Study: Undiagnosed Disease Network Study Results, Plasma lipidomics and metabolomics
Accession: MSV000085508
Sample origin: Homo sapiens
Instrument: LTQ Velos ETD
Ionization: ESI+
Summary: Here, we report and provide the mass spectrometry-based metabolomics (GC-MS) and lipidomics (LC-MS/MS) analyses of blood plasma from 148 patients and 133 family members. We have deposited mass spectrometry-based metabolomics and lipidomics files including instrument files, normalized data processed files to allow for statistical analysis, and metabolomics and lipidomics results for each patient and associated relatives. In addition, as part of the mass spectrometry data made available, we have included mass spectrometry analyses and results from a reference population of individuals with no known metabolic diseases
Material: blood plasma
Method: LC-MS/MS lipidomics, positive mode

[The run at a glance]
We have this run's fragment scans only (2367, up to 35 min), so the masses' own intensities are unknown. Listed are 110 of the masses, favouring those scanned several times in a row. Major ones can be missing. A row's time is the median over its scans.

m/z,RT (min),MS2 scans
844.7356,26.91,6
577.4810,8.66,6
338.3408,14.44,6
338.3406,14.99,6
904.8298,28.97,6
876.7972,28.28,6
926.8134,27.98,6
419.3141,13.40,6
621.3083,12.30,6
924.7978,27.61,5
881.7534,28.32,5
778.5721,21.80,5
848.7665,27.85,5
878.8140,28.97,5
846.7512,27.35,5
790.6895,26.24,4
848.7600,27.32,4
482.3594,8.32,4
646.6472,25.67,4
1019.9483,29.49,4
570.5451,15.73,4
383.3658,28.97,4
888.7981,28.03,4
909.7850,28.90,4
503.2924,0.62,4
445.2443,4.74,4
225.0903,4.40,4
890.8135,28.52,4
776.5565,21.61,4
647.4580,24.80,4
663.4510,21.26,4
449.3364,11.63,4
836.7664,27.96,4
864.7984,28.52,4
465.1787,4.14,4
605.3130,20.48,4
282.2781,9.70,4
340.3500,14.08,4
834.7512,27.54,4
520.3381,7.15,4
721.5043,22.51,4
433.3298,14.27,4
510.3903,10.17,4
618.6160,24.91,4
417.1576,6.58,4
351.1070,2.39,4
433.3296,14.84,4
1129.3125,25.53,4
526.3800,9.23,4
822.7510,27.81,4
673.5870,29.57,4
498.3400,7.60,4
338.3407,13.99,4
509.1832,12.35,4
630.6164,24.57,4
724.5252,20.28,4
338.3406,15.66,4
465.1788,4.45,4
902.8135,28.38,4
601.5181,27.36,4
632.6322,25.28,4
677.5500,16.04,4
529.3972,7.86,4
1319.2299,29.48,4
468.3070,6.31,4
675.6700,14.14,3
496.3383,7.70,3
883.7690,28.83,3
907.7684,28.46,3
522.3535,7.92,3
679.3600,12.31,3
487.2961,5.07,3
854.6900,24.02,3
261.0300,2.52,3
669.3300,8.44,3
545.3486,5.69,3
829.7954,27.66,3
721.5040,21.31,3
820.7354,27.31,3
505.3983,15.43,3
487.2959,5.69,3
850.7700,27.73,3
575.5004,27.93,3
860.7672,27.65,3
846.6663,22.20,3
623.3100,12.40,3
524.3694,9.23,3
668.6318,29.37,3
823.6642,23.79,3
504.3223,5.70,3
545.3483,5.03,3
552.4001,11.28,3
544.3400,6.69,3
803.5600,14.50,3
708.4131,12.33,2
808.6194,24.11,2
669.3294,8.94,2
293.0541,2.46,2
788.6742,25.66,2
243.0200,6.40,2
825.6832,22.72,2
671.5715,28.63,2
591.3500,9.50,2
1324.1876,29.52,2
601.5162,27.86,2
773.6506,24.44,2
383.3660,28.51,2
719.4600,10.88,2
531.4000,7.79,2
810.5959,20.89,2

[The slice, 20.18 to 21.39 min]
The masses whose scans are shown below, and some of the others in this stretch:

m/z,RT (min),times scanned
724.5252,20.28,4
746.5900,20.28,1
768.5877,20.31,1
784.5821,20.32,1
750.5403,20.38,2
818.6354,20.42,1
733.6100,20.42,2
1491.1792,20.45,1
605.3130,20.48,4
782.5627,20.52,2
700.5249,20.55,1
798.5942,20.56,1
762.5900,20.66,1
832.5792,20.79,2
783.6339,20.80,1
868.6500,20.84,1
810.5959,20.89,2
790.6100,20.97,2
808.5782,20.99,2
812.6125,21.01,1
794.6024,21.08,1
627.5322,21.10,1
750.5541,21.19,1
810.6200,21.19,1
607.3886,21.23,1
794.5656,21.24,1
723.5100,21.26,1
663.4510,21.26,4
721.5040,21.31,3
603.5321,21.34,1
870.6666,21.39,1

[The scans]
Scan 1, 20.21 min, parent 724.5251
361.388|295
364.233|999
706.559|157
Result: Tentative composition C41H75NO7P+.

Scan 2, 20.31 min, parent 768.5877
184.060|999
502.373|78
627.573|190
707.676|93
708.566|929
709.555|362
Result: Tentative composition C44H83NO7P+. This scan alone may not settle the call. (p = 0.77).
Assigned peaks:
  709.555: C42H78O6P+
  708.566: C42H79NO5P+
  184.060: C8H10NO4+

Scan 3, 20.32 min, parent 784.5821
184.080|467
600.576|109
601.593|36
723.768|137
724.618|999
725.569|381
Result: Tentative composition C44H83NO8P+. This scan alone may not settle the call.

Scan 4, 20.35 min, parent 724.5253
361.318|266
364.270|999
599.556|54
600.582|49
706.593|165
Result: Tentative composition C41H75NO7P+. This scan alone may not settle the call.

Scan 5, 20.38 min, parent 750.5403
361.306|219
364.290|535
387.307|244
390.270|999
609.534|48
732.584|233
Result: Composition C43H77NO7P+; not identified further. This scan alone may not settle the call.

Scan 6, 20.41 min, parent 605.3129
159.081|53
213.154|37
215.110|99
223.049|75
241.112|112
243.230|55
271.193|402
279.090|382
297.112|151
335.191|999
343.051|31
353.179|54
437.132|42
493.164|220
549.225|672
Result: Likely Bis (2,4-di-tert-butylphenyl) pentaerythritol diphosphite, CC(C)(C)c1ccc(OP2OCC3(CO2)COP(Oc2ccc(C(C)(C)C)cc2C(C)(C)C)OC3)c(C(C)(C)C)c1 (C33H50O6P2, [M+H]+). (p = 0.73). Likely class: Benzene and substituted derivatives. This scan alone may not settle the call.
Assigned peaks:
  279.090: C11H21O4P2+
  223.049: C4H17O6P2+
Candidates for C33H50O6P2 [M+H]+, with the chance of each:
  0.73 Bis (2,4-di-tert-butylphenyl) pentaerythritol diphosphite, CC(C)(C)c1ccc(OP2OCC3(CO2)COP(Oc2ccc(C(C)(C)C)cc2C(C)(C)C)OC3)c(C(C)(C)C)c1
  0.27 something else

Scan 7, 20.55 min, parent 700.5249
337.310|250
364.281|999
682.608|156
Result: Tentative composition C39H75NO7P+. This scan alone may not settle the call.

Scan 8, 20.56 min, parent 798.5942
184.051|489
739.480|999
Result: Tentative composition C45H85NO8P+. This scan alone may not settle the call. Some main peaks are unassigned, so the spectrum may be mixed.

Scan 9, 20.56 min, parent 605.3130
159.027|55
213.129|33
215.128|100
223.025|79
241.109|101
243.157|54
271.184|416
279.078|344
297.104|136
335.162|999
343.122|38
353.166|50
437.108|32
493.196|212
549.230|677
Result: Composition C33H51O6P2+; not identified further. This scan alone may not settle the call.

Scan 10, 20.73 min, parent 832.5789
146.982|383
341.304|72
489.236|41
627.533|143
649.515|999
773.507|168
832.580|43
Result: A weak lead: PC 38:4, C46H84NO8P, [M+Na]+. (p = 0.50).
Assigned peaks:
  832.580: C46H84NNaO8P+ (precursor)
  773.507: C43H75NaO8P+
  489.236: C25H39NaO6P+
  341.304: C21H41O3+
  146.982: C2H5NaO4P+

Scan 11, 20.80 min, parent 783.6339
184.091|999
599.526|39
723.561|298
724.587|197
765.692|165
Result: Composition C45H88N2O6P+; not identified further. This scan alone may not settle the call. Some main peaks are unassigned, so the spectrum may be mixed.

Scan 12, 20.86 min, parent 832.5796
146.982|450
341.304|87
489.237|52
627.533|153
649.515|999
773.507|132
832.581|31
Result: A weak lead: PC 38:4, C46H84NO8P, [M+Na]+. (p = 0.50).
Assigned peaks:
  832.581: C46H84NNaO8P+ (precursor)
  773.507: C43H75NaO8P+
  489.237: C25H39NaO6P+
  341.304: C21H41O3+
  146.982: C2H5NaO4P+

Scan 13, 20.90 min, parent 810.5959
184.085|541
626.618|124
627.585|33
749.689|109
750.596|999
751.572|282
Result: Tentative composition C46H85NO8P+.

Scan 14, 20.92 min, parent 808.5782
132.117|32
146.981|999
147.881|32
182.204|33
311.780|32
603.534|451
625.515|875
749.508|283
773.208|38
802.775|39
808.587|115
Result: Tentative composition C44H84NNaO8P+. (p = 0.64). Likely class: Glycerophospholipids.
Assigned peaks:
  808.587: C44H84NNaO8P+ (precursor)
  749.508: C41H75NaO8P+
  146.981: C2H5NaO4P+

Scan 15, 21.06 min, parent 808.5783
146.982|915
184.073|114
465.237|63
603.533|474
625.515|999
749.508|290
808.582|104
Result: C44H84NNaO8P+; most likely C44H84NO8P as [M+Na]+. No structure assigned. (p = 0.70). Likely class: Glycerophospholipids.
Assigned peaks:
  808.582: C44H84NNaO8P+ (precursor)
  749.508: C41H75NaO8P+
  465.237: C23H39NaO6P+
  146.982: C2H5NaO4P+

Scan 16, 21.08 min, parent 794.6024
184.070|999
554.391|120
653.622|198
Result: Tentative composition C46H85NO7P+.

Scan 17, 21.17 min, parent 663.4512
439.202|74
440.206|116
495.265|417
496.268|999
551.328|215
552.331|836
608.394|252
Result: Likely Tris(2,4-di-tert-butylphenyl)phosphate, CC(C)(C)c1ccc(OP(=O)(Oc2ccc(C(C)(C)C)cc2C(C)(C)C)Oc2ccc(C(C)(C)C)cc2C(C)(C)C)c(C(C)(C)C)c1 (C42H63O4P, [M+H]+).

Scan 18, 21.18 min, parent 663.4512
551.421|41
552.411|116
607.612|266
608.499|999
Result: Composition C42H64O4P+; not identified further. This scan alone may not settle the call. Some main peaks are unassigned, so the spectrum may be mixed.

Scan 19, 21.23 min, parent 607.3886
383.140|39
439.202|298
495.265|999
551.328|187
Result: C38H56O4P+; most likely C38H55O4P as [M+H]+. No structure assigned. (p = 0.88). Likely class: Organic phosphoric acids and derivatives.
Assigned peaks:
  551.328: C34H48O4P+
  495.265: C30H40O4P+
  439.202: C26H32O4P+
Candidates for C38H55O4P [M+H]+, with the chance of each:
  0.16 CC(C)(C)c1ccc(OP(=O)(Oc2ccc(C(C)(C)C)cc2C(C)(C)C)Oc2ccc(C(C)(C)C)cc2C(C)(C)C)cc1 (in silico)
  0.04 (2-tert-butylphenyl) bis(2,4-ditert-butylphenyl) phosphate, CC(C)(C)c1ccc(OP(=O)(Oc2ccccc2C(C)(C)C)Oc2ccc(C(C)(C)C)cc2C(C)(C)C)c(C(C)(C)C)c1
  0.80 something else

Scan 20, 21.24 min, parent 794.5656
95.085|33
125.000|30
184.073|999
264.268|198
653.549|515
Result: Composition C45H81NO8P+; not identified further. (p = 0.99). Likely class: Glycerophospholipids.
Assigned peaks:
  653.549: C43H73O4+
  264.268: C18H34N+
  184.073: C5H15NO4P+

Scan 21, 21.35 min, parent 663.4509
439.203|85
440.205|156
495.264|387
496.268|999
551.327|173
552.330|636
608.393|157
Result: Likely Tris(2,4-di-tert-butylphenyl)phosphate, CC(C)(C)c1ccc(OP(=O)(Oc2ccc(C(C)(C)C)cc2C(C)(C)C)Oc2ccc(C(C)(C)C)cc2C(C)(C)C)c(C(C)(C)C)c1 (C42H63O4P, [M+H]+). Some main peaks are unassigned, so the spectrum may be mixed.

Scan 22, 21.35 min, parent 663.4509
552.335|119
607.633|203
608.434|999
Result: Likely Tris(2,4-di-tert-butylphenyl)phosphate, CC(C)(C)c1ccc(OP(=O)(Oc2ccc(C(C)(C)C)cc2C(C)(C)C)Oc2ccc(C(C)(C)C)cc2C(C)(C)C)c(C(C)(C)C)c1 (C42H63O4P, [M+H]+). (p = 0.77). Likely class: Organic phosphoric acids and derivatives. This scan alone may not settle the call.
Assigned peaks:
  608.434: C39H61O3P+•
  552.335: C34H49O4P+•
Candidates for C42H63O4P [M+H]+, with the chance of each:
  0.77 Tris(2,4-di-tert-butylphenyl)phosphate, CC(C)(C)c1ccc(OP(=O)(Oc2ccc(C(C)(C)C)cc2C(C)(C)C)Oc2ccc(C(C)(C)C)cc2C(C)(C)C)c(C(C)(C)C)c1
  0.23 something else

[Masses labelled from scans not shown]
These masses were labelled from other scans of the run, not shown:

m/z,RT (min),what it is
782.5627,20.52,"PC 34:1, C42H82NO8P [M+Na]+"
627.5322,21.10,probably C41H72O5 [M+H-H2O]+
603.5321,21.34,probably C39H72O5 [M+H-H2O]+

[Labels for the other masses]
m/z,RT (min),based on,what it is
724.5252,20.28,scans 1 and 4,tentatively C41H75NO7P+
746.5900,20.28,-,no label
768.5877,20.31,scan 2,tentatively C44H83NO7P+
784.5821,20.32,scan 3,tentatively C44H83NO8P+
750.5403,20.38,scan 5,probably C43H77NO7P+
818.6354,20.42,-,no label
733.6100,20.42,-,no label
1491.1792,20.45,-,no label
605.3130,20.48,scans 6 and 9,"likely Bis (2,4-di-tert-butylphenyl) pentaerythritol diphosphite, C33H50O6P2 [M+H]+, usually a lab contaminant"
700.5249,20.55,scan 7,tentatively C39H75NO7P+
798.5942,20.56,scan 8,tentatively C45H85NO8P+ (the spectrum may be mixed)
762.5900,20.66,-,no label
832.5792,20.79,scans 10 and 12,"tentatively PC 38:4, C46H84NO8P [M+Na]+"
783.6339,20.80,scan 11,probably C45H88N2O6P+ (the spectrum may be mixed)
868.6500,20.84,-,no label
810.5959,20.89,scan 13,tentatively C46H85NO8P+
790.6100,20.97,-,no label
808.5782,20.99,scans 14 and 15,probably C44H84NO8P [M+Na]+
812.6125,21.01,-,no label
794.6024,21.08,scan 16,tentatively C46H85NO7P+
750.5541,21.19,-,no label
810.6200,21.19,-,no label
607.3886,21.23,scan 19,probably C38H55O4P [M+H]+
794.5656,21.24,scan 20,C45H81NO8P+
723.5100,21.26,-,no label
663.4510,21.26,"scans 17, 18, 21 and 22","likely Tris(2,4-di-tert-butylphenyl)phosphate, C42H63O4P [M+H]+, usually a lab contaminant"
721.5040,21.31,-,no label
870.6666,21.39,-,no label